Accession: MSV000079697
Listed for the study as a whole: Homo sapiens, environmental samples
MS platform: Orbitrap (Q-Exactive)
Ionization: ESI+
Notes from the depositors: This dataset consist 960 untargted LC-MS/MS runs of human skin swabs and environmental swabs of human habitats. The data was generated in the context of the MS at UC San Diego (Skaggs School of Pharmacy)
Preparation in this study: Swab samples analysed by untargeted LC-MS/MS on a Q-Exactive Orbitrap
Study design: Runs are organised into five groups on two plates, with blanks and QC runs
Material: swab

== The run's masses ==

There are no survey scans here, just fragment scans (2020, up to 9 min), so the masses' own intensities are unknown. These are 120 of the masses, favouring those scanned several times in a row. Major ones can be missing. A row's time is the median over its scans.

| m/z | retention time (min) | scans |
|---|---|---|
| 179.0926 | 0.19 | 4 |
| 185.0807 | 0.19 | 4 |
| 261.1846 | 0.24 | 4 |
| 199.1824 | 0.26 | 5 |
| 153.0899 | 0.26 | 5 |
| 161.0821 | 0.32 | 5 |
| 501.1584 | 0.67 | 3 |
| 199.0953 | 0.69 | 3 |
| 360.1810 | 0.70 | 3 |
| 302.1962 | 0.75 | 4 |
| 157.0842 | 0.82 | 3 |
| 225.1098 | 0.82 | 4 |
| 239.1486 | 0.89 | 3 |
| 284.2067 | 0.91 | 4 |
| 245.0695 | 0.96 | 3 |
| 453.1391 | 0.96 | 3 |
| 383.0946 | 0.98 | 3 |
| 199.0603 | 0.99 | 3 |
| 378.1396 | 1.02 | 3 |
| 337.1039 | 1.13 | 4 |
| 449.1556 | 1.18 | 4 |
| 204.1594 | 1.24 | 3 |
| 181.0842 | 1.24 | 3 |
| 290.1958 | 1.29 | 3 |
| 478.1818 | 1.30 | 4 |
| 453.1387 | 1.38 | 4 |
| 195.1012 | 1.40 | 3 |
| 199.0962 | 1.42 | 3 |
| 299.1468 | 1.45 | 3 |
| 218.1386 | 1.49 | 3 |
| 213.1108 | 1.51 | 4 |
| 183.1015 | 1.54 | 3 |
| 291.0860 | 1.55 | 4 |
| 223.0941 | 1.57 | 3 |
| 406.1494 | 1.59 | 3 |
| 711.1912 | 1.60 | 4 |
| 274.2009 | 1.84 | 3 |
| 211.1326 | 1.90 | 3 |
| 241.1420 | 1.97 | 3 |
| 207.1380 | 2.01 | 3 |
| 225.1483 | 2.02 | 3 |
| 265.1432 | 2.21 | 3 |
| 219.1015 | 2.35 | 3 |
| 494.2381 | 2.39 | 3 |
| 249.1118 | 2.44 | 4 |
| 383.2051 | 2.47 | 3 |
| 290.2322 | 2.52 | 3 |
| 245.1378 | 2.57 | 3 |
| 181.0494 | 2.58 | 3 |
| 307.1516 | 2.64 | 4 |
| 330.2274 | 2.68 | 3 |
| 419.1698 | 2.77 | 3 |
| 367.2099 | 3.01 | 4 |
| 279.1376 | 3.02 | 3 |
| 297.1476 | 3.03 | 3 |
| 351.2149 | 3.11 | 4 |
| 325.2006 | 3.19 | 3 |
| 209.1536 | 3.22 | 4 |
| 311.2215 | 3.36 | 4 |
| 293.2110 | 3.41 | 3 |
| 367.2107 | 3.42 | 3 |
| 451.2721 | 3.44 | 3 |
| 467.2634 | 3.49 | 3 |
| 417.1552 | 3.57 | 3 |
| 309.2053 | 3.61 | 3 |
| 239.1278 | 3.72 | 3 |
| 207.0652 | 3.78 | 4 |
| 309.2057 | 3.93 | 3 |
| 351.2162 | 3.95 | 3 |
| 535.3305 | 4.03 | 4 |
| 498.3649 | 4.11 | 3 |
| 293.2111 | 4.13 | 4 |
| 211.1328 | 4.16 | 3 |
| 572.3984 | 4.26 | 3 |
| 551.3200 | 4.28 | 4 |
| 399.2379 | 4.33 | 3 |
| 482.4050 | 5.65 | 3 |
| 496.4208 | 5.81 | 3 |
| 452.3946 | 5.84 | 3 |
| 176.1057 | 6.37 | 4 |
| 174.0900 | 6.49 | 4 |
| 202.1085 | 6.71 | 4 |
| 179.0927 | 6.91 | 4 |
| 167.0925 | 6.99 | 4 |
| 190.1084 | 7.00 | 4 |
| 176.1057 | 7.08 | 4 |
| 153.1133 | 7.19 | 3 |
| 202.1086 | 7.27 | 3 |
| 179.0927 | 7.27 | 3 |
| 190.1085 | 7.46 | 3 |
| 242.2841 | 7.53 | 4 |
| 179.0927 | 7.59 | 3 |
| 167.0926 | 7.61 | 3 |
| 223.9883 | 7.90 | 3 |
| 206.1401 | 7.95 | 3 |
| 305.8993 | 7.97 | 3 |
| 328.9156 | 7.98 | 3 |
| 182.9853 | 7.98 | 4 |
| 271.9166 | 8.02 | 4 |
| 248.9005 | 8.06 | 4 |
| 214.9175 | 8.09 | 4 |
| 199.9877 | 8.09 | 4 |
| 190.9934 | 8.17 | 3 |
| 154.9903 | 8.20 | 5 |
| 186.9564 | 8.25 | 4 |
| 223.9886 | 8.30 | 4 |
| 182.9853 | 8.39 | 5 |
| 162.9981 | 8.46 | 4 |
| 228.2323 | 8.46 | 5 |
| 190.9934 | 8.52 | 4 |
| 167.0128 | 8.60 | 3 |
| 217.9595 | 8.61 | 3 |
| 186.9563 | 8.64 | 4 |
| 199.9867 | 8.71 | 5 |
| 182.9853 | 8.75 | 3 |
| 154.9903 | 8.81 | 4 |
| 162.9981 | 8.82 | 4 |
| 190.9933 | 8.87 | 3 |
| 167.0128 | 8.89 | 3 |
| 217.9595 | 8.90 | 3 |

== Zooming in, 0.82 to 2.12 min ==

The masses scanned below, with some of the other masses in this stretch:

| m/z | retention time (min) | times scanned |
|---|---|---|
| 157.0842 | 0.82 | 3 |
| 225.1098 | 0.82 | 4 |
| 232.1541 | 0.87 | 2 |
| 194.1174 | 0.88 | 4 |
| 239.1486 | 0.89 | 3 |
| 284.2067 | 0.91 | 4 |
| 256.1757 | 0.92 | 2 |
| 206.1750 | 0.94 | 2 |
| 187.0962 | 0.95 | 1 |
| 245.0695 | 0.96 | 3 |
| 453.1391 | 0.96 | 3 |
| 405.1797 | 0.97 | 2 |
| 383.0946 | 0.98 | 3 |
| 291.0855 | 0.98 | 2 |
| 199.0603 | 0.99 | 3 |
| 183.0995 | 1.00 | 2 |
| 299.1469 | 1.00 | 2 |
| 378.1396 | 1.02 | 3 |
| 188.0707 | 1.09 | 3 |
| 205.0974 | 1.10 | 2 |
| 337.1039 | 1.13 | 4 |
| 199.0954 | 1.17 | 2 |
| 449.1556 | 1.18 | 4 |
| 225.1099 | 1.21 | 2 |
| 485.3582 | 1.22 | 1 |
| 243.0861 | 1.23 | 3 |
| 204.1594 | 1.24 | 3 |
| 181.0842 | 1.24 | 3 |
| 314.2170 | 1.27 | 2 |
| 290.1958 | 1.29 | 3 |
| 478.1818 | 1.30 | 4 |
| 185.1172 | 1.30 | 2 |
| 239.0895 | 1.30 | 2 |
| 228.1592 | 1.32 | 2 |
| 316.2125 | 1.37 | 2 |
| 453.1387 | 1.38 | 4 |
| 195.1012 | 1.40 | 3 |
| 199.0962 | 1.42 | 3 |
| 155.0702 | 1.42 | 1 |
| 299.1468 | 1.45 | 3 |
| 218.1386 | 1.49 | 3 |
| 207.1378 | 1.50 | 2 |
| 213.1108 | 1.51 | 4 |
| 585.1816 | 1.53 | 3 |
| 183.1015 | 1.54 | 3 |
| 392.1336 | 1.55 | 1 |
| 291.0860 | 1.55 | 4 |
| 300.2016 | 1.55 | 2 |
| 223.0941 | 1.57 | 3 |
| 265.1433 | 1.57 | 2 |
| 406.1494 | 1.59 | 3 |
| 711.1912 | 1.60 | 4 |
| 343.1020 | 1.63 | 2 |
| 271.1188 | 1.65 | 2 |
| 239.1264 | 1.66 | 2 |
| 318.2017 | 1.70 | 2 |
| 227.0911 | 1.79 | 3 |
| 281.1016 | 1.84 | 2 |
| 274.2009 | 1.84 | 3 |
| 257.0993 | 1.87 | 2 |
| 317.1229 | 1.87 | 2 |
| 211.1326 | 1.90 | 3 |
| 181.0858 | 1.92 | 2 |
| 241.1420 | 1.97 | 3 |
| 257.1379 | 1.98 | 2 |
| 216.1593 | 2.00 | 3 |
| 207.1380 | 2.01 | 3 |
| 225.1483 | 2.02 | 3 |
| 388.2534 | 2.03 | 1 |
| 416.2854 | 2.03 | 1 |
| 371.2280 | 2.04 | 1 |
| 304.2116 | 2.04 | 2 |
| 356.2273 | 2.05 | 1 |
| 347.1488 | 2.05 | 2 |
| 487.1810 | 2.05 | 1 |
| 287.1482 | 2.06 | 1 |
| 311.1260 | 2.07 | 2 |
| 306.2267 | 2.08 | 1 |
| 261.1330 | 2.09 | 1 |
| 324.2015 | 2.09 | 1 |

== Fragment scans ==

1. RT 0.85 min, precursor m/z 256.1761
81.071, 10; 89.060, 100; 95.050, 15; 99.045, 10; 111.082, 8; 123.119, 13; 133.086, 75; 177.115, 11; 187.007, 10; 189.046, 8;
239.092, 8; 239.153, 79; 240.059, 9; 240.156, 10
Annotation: Best ion formula, uncertain: C10H26NO6+. A better scan would help confirm this. (p = 0.82).
Possible structures for C10H22O6 [M+NH4]+ (probability):
pentaethylene glycol, OCCOCCOCCOCCOCCO: 0.14
other: 0.86
Peaks:
89.060 = C4H9O2+
95.050 = C6H7O+
133.086 = C6H13O3+

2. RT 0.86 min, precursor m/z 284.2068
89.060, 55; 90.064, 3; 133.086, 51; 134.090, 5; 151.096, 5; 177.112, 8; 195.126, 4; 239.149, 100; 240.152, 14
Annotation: Tentatively 3,6,9,12,15-Pentaoxaheptadecan-1-ol, CCOCCOCCOCCOCCOCCO (C12H26O6, [M+NH4]+). (p = 0.55). Class: Organooxygen compounds.
Possible structures for C12H26O6 [M+NH4]+ (probability):
3,6,9,12,15-Pentaoxaheptadecan-1-ol, CCOCCOCCOCCOCCOCCO: 0.55
other: 0.45
Peaks:
89.060 = C4H9O2+
133.086 = C6H13O3+
151.096 = C6H15O4+
239.149 = C10H23O6+ (loss of C2H7N)

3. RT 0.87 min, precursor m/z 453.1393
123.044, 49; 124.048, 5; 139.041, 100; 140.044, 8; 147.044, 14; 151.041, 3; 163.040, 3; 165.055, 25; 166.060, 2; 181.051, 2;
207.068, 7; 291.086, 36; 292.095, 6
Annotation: Ion formula C21H25O11+; adduct and structure open. (p = 1.00).
Peaks:
123.044 = C7H7O2+
147.044 = C9H7O2+
165.055 = C9H9O3+
291.086 = C15H15O6+

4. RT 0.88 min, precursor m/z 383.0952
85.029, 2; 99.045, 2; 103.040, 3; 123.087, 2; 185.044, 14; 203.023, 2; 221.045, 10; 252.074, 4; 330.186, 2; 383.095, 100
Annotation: Tentatively COc1cc(C(=O)OC2OC(CO)C(O)C(O)C2O)cc(O)c1OC or a related isomer (C15H20O10, [M+Na]+). A better scan would help confirm this. (p = 0.57).
Peaks:
85.029 = C4H5O2+
99.045 = C5H7O2+
185.044 = C8H9O5+
221.045 = C11H9O5+
383.095 = precursor

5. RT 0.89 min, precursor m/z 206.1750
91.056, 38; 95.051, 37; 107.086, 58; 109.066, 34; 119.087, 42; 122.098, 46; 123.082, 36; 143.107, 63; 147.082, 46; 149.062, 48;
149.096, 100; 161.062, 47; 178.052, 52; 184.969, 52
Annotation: Ion C10H24NO3+, likely [M+NH4]+ of C10H20O3; structure open. Much of the strong signal is not assigned to this ion.

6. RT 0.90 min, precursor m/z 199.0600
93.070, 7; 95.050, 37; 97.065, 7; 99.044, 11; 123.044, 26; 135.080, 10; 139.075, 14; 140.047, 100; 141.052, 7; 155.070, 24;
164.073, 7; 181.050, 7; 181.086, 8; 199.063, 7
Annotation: Tentative: Syringic acid (C9H10O5, [M+H]+), COc1cc(C(=O)O)cc(OC)c1O, or a close isomer.
Peaks:
95.050 = C6H7O+
97.065 = C6H9O+
123.044 = C7H7O2+ (loss of C2H4O3)
140.047 = C7H8O3+•
155.070 = C8H11O3+ (loss of CO2)
181.050 = C9H9O4+ (loss of H2O)

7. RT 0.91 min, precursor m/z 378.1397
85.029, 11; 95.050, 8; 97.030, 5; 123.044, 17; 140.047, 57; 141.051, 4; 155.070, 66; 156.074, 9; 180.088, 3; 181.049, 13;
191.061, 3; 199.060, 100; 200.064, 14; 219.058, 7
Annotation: Elutes with scan 4, and the two masses fit one molecule, C15H20O10, as [M+Na]+ there and [M+NH4]+ here. Without that clue: [M+NH4]+ of C15H20O10: Glucosyringic acid, COc1cc(C(=O)O)cc(OC)c1OC1OC(CO)C(O)C(O)C1O, or an isomer much like it. (p = 0.94). Class: Tannins.
Possible structures for C15H20O10 [M+NH4]+ (probability):
Glucosyringic acid, COc1cc(C(=O)O)cc(OC)c1OC1OC(CO)C(O)C(O)C1O: 0.40
Benzoic acid + 1O, 2MeO, O-Hex, COc1cc(C(=O)OC2OC(CO)C(O)C(O)C2O)cc(OC)c1O: 0.12
other: 0.48
Peaks:
85.029 = C4H5O2+
95.050 = C6H7O+
123.044 = C7H7O2+
140.047 = C7H8O3+•
155.070 = C8H11O3+
181.049 = C9H9O4+
199.060 = C9H11O5+

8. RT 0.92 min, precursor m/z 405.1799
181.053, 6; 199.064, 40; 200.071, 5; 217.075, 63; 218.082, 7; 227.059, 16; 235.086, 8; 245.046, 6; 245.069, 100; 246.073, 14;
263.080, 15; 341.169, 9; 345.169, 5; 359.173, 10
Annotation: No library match. Candidate ion formulas, none certain: C16H29N4O6S+ 0.17.

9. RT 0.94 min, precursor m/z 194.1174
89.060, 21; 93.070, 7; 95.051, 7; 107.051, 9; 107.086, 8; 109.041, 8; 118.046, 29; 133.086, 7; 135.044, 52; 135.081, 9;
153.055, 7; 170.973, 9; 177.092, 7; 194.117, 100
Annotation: Ion formula C11H16NO2+; adduct and structure open.

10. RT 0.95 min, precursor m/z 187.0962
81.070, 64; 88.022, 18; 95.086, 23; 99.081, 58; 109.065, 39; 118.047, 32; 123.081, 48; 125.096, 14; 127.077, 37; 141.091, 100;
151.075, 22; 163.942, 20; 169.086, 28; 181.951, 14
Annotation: Ion C9H15O4+, likely [M+H]+ of C9H14O4; structure open. (p = 0.94).
Peaks:
81.070 = C6H9+
95.086 = C7H11+ (loss of C2H4O4)
99.081 = C6H11O+ (loss of C3H4O3)
109.065 = C7H9O+ (loss of C2H6O3)
141.091 = C8H13O2+ (loss of CH2O2)
151.075 = C9H11O2+ (loss of 2 H2O)
169.086 = C9H13O3+ (loss of H2O)

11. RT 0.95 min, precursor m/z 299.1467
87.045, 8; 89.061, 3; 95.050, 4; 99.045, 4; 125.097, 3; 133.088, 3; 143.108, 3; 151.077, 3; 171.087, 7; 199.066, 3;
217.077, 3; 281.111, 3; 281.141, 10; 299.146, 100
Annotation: Best ion formula, uncertain: C13H24NaO6+. A better scan would help confirm this.

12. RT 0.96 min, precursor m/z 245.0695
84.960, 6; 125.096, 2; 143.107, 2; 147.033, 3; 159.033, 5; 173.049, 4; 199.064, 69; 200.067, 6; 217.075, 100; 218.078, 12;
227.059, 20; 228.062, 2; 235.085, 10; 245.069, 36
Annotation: Reads as metal adduct ion. (p = 0.85)

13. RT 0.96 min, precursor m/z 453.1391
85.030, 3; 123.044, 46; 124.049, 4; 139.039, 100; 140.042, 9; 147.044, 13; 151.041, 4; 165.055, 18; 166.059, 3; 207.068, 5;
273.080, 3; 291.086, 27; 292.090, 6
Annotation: Tentatively Catechin 7-O-glucopyranoside, OCC1OC(Oc2cc(O)c3c(c2)OC(c2ccc(O)c(O)c2)C(O)C3)C(O)C(O)C1O or a related isomer (C21H24O11, [M+H]+). (p = 0.50).
Peaks:
123.044 = C7H7O2+
139.039 = C7H7O3+
147.044 = C9H7O2+
165.055 = C9H9O3+
291.086 = C15H15O6+

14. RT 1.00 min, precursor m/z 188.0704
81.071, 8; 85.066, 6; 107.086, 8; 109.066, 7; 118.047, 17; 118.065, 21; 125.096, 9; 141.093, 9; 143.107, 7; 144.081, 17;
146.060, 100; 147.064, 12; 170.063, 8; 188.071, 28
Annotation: Ion formula C11H10NO2+; adduct and structure open. (p = 1.00).
Peaks:
118.065 = C8H8N+ (loss of C3H2O2)
144.081 = C10H10N+ (loss of CO2)
146.060 = C9H8NO+ (loss of C2H2O)
188.071 = precursor

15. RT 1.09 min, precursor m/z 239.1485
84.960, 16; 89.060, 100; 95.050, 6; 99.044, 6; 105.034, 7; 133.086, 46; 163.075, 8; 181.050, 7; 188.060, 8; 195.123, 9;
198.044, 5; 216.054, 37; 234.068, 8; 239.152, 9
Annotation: Ion formula C10H23O6+; adduct and structure open. (p = 1.00). Class: Organooxygen compounds. Possibly formed in the source.
Peaks:
89.060 = C4H9O2+
95.050 = C6H7O+
99.044 = C5H7O2+
105.034 = C7H5O+
133.086 = C6H13O3+
195.123 = C8H19O5+ (loss of C2H4O)

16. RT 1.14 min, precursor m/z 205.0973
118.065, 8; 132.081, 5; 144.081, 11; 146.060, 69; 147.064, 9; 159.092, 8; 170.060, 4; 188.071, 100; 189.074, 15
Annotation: Tryptophan, C11H12N2O2, [M+H]+, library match (level 2). SMILES NC(Cc1c[nH]c2ccccc12)C(=O)O The isomer O=C(O)CNCc1c[nH]c2ccccc12 fits about as well. Class: Organoheterocyclic compounds > Indoles and derivatives.
Peaks:
118.065 = C8H8N+ (loss of C3H5NO2)
132.081 = C9H10N+ (loss of C2H3NO2)
144.081 = C10H10N+ (loss of CH3NO2)
146.060 = C9H8NO+ (loss of C2H5NO)
159.092 = C10H11N2+ (loss of CH2O2)
170.060 = C11H8NO+ (loss of H2O + NH3)
188.071 = C11H10NO2+ (loss of NH3)

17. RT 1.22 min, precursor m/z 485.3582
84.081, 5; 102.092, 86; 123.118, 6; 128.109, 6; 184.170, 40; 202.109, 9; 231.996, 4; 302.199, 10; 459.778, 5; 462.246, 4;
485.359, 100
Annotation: Ion C26H49N2O6+, likely [M+H]+ of C26H48N2O6; structure open. (p = 0.96).
Possible structures for C26H48N2O6 [M+H]+ (probability):
CC1(C)CC(OC(=O)CCC(=O)OC2CC(C)(C)N(CCO)C(C)(C)C2)CC(C)(C)N1CCO: 0.49
CCON1C(C)(C)CC(OC(=O)CCC(=O)OC2CC(C)(C)N(OCC)C(C)(C)C2)CC1(C)C: 0.05
other: 0.46
Peaks:
84.081 = C5H10N+
102.092 = C5H12NO+
123.118 = C9H15+
184.170 = C11H22NO+
202.109 = C12H14N2O+•
485.359 = precursor

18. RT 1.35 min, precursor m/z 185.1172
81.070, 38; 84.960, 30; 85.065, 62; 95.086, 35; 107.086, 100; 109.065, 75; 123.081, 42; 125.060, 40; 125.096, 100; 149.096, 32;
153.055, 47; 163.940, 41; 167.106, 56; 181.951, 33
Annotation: Ion formula C10H17O3+; adduct and structure open. (p = 0.99).
Peaks:
81.070 = C6H9+
85.065 = C5H9O+
95.086 = C7H11+ (loss of C3H6O3)
107.086 = C8H11+ (loss of C2H6O3)
109.065 = C7H9O+ (loss of C3H8O2)
125.060 = C7H9O2+ (loss of C3H8O)
149.096 = C10H13O+ (loss of 2 H2O)
167.106 = C10H15O2+ (loss of H2O)

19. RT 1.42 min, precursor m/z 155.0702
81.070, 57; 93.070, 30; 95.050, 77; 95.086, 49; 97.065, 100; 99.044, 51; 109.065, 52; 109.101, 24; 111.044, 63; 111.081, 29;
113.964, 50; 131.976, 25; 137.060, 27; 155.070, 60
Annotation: Ion formula C8H11O3+; adduct and structure open. (p = 0.99).
Peaks:
81.070 = C6H9+ (loss of C2H2O3)
93.070 = C7H9+ (loss of CH2O3)
95.050 = C6H7O+ (loss of C2H4O2)
97.065 = C6H9O+ (loss of C2H2O2)
99.044 = C5H7O2+ (loss of C3H4O)
109.065 = C7H9O+ (loss of CH2O2)
111.044 = C6H7O2+ (loss of C2H4O)
111.081 = C7H11O+ (loss of CO2)
137.060 = C8H9O2+ (loss of H2O)
155.070 = precursor

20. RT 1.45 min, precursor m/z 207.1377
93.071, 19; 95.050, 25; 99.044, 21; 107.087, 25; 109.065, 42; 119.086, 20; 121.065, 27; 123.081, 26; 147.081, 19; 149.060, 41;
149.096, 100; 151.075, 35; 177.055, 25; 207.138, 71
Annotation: Ion C13H19O2+, likely [M+H]+ of C13H18O2; structure open. (p = 0.95).
Peaks:
95.050 = C6H7O+
99.044 = C5H7O2+
109.065 = C7H9O+ (loss of C6H10O)
119.086 = C9H11+ (loss of C4H8O2)
121.065 = C8H9O+ (loss of C5H10O)
147.081 = C10H11O+ (loss of C3H8O)
149.060 = C9H9O2+ (loss of C4H10)
149.096 = C10H13O+ (loss of C3H6O)
151.075 = C9H11O2+ (loss of C4H8)
207.138 = precursor

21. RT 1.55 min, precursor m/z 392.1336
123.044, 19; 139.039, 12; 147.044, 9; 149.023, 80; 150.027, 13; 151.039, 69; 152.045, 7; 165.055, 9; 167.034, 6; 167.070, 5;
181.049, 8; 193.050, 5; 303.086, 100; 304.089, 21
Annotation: Ion formula C19H22NO8+; adduct and structure open. (p = 0.96).
Peaks:
123.044 = C7H7O2+
139.039 = C7H7O3+
147.044 = C9H7O2+
149.023 = C8H5O3+
151.039 = C8H7O3+
165.055 = C9H9O3+
167.034 = C8H7O4+
167.070 = C9H11O3+
181.049 = C9H9O4+
193.050 = C10H9O4+
303.086 = C16H15O6+ (loss of C3H7NO2)

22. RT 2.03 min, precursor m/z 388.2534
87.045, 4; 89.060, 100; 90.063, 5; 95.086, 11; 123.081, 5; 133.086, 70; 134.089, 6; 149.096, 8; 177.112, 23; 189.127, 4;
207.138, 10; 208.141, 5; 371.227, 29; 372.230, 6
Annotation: [M+NH4]+ of C16H34O9, probably Octaethylene glycol, OCCOCCOCCOCCOCCOCCOCCOCCO. (p = 0.87). Class: Organooxygen compounds.
Possible structures for C16H34O9 [M+NH4]+ (probability):
Octaethylene glycol, OCCOCCOCCOCCOCCOCCOCCOCCO: 0.87
other: 0.13
Peaks:
87.045 = C4H7O2+
89.060 = C4H9O2+
95.086 = C7H11+
133.086 = C6H13O3+
149.096 = C10H13O+
177.112 = C8H17O4+
207.138 = C13H19O2+
371.227 = C16H35O9+ (loss of NH3)

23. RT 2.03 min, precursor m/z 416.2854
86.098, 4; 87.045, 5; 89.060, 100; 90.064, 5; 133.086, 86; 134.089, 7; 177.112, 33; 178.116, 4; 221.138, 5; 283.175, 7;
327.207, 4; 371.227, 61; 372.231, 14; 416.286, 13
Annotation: Ion C18H42NO9+, likely [M+NH4]+ of C18H38O9; structure open. (p = 0.84). Class: Organooxygen compounds.
Possible structures for C18H38O9 [M+NH4]+ (probability):
3,6,9,12,15,18,21,24-octaoxahexacosan-1-ol, CCOCCOCCOCCOCCOCCOCCOCCOCCO: 0.41
other: 0.59
Peaks:
89.060 = C4H9O2+
133.086 = C6H13O3+
177.112 = C8H17O4+
221.138 = C10H21O5+
283.175 = C12H27O7+
371.227 = C16H35O9+ (loss of C2H7N)
416.286 = precursor

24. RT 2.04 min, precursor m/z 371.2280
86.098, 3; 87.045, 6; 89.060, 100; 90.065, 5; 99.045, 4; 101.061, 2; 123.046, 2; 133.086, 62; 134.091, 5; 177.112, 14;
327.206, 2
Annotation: Appears at about the same time as scan 22, and together they fit one molecule, C16H34O9, as [M+NH4]+ there and [M+H]+ here. C16H34O9, seen as [M+H]+; assigned to Octaethylene glycol, OCCOCCOCCOCCOCCOCCOCCOCCO. (p = 0.91). Class: Organooxygen compounds.
Possible structures for C16H34O9 [M+H]+ (probability):
Octaethylene glycol, OCCOCCOCCOCCOCCOCCOCCOCCO: 0.91
other: 0.09
Peaks:
87.045 = C4H7O2+
89.060 = C4H9O2+
133.086 = C6H13O3+
177.112 = C8H17O4+

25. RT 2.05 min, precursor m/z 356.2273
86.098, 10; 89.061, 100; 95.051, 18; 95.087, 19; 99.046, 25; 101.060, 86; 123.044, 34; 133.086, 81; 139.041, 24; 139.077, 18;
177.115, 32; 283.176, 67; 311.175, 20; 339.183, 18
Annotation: Best ion formula, uncertain: C15H34NO8+. A better scan would help confirm this. (p = 0.81).
Peaks:
101.060 = C5H9O2+
123.044 = C7H7O2+
133.086 = C6H13O3+
177.115 = C11H15NO+•
283.176 = C12H27O7+ (loss of C3H7NO)

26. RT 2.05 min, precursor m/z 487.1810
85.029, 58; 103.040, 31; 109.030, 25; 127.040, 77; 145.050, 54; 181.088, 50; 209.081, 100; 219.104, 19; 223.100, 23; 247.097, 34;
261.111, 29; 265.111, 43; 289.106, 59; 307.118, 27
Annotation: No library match. No formula scored well. Losses from the precursor: C6H12O6 to 307.118. Small ions: 85.029 C4H5O2+.

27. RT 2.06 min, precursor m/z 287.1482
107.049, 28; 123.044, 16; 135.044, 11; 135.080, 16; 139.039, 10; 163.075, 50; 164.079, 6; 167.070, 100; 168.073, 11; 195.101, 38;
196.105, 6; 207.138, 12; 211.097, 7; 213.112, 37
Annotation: Ion C14H23O6+, likely [M+H]+ of C14H22O6; structure open. (p = 0.88).
Possible structures for C14H22O6 [M+H]+ (probability):
COc1cc(CCCO)cc(OC)c1OC(CO)CO: 0.14
other: 0.86
Peaks:
107.049 = C7H7O+
123.044 = C7H7O2+
135.044 = C8H7O2+
139.039 = C7H7O3+
167.070 = C9H11O3+
195.101 = C11H15O3+ (loss of C3H8O3)
207.138 = C13H19O2+ (loss of CH4O4)
211.097 = C11H15O4+ (loss of C3H8O2)
213.112 = C11H17O4+ (loss of C3H6O2)

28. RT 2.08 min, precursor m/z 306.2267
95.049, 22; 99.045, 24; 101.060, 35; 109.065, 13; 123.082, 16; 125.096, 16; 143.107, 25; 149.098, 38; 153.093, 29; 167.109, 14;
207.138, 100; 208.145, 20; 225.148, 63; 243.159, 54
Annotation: Ion C15H32NO5+, likely [M+NH4]+ of C15H28O5; structure open. A better scan would help confirm this. (p = 0.73).
Peaks:
95.049 = C6H7O+
99.045 = C5H7O2+
101.060 = C5H9O2+
109.065 = C7H9O+
143.107 = C8H15O2+
207.138 = C13H19O2+
225.148 = C13H21O3+
243.159 = C13H23O4+

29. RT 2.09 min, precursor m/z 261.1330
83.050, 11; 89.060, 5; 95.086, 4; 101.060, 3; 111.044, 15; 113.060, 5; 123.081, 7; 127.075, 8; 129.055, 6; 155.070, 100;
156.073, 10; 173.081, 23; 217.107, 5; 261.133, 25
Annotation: Likely magnesium adduct ion: MgC12H19N3O2+. (p = 0.65)

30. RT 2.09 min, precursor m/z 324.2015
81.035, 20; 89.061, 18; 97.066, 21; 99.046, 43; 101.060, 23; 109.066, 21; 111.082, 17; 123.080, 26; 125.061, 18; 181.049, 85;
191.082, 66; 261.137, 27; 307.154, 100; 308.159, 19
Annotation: Best ion formula, uncertain: C14H30NO7+. This ion alone may not settle the call. Much of the strong signal is not assigned to this ion.

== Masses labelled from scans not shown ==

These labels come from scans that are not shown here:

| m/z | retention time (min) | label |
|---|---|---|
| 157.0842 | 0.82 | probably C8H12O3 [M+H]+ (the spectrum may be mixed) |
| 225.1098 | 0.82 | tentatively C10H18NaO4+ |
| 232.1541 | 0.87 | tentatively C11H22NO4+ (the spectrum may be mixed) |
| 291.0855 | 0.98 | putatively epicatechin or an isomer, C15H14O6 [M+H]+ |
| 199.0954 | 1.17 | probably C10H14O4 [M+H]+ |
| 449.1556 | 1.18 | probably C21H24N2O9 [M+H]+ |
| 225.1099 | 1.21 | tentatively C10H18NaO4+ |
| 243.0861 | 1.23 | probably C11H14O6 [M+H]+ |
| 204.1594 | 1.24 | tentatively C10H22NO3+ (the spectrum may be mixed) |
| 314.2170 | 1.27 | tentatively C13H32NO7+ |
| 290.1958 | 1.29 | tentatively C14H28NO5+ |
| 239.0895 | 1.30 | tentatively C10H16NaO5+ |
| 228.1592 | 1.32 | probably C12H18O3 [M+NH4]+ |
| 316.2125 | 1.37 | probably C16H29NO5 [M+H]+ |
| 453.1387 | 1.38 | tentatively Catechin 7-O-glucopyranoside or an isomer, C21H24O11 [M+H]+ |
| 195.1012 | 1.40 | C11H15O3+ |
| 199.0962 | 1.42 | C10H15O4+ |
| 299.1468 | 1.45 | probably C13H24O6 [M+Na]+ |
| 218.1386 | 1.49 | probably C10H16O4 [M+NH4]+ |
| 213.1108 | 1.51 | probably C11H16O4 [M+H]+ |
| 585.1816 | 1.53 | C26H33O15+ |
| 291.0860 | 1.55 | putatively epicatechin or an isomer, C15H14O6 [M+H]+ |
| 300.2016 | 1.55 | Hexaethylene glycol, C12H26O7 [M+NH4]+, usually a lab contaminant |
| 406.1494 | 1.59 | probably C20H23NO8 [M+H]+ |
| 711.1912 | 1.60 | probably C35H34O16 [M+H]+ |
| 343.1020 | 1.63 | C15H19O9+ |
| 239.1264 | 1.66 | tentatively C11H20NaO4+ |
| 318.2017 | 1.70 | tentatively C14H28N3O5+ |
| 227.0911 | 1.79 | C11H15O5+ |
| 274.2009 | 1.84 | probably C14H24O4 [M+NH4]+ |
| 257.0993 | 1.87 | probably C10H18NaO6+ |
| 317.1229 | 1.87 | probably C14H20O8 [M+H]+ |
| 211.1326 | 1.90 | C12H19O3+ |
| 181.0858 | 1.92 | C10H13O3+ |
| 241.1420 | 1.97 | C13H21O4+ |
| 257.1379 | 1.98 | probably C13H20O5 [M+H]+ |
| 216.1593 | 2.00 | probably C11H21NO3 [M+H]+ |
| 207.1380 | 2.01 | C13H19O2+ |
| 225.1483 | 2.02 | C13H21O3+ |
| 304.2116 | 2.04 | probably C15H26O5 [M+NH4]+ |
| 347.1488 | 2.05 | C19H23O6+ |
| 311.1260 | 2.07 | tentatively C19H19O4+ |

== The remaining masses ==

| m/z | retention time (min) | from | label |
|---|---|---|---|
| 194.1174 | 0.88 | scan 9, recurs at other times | probably C11H16NO2+ (perhaps background, or a peak's tail) |
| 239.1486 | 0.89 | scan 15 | C10H23O6+ |
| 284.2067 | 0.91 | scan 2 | tentatively 3,6,9,12,15-Pentaoxaheptadecan-1-ol, C12H26O6 [M+NH4]+, usually a lab contaminant |
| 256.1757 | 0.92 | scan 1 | tentatively C10H26NO6+ |
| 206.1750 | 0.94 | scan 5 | probably C10H20O3 [M+NH4]+ (the spectrum may be mixed) |
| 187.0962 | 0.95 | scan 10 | probably C9H14O4 [M+H]+ |
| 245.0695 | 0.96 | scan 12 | probably a metal adduct ion |
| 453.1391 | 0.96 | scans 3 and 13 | tentatively Catechin 7-O-glucopyranoside or an isomer, C21H24O11 [M+H]+ |
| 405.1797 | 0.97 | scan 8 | no label |
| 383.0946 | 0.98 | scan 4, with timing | tentatively COc1cc(C(=O)OC2OC(CO)C(O)C(O)C2O)cc(O)c1OC or an isomer, C15H20O10 [M+Na]+, though it may just be [M+Na]+ of the molecule that gives 378.1396 (Glucosyringic acid or an isomer) |
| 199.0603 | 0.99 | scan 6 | tentatively Syringic acid or an isomer, C9H10O5 [M+H]+ |
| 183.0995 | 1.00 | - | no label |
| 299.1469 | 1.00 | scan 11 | tentatively C13H24NaO6+ |
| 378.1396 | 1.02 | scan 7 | Glucosyringic acid or an isomer, C15H20O10 [M+NH4]+ |
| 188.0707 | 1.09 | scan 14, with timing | probably [M+H-NH3]+ of the molecule that gives 205.0974 (putatively Tryptophan or an isomer) |
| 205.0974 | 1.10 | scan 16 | putatively Tryptophan or an isomer, C11H12N2O2 [M+H]+ |
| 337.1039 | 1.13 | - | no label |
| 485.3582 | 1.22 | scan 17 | probably C26H48N2O6 [M+H]+ |
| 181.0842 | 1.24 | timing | probably [M+H-H2O]+ of the molecule that gives 199.0954 (C10H14O4) |
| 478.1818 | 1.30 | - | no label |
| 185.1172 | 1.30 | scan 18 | C10H17O3+ |
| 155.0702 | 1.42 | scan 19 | C8H11O3+ |
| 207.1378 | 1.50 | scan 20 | probably C13H18O2 [M+H]+ |
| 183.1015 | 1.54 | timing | probably [M+H-H2O]+ of the molecule that gives 218.1386 (C10H16O4) |
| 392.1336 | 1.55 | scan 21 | C19H22NO8+ |
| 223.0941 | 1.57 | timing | probably [M+Na]+ of the molecule that gives 218.1386 (C10H16O4) |
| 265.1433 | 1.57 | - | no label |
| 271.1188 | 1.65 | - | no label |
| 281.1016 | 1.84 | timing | probably [M+H-2H2O]+ of the molecule that gives 317.1229 (C14H20O8) |
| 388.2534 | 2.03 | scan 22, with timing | probably [M+NH4]+ of the molecule that gives 371.2280 (Octaethylene glycol), usually a lab contaminant |
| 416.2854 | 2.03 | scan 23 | probably C18H38O9 [M+NH4]+, in a PEG-type series, so probably a contaminant |
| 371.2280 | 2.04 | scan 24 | Octaethylene glycol, C16H34O9 [M+H]+, usually a lab contaminant |
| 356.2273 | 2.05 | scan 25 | tentatively C15H34NO8+ |
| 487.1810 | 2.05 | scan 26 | no label |
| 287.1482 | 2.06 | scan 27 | probably C14H22O6 [M+H]+ |
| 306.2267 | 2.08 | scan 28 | probably C15H28O5 [M+NH4]+ |
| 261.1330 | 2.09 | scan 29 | probably a magnesium adduct ion |
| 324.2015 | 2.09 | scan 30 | tentatively C14H30NO7+ (the spectrum may be mixed) |

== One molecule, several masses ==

- At 1.10 min, 2 masses probably come from one molecule, putatively Tryptophan or an isomer (C11H12N2O2): 205.0974 [M+H]+ and 188.0707 [M+H-NH3]+.
- At 1.17 min, 2 masses probably come from one molecule, C10H14O4: 199.0954 [M+H]+ and 181.0842 [M+H-H2O]+.
- At 1.49 min, 3 masses probably come from one molecule, C10H16O4: 218.1386 [M+NH4]+, 223.0941 [M+Na]+ and 183.1015 [M+H-H2O]+.
- At 1.87 min, 2 masses probably come from one molecule, C14H20O8: 317.1229 [M+H]+ and 281.1016 [M+H-2H2O]+.
- At 2.04 min, 2 masses probably come from one molecule, Octaethylene glycol (C16H34O9), usually a lab contaminant: 371.2280 [M+H]+ and 388.2534 [M+NH4]+.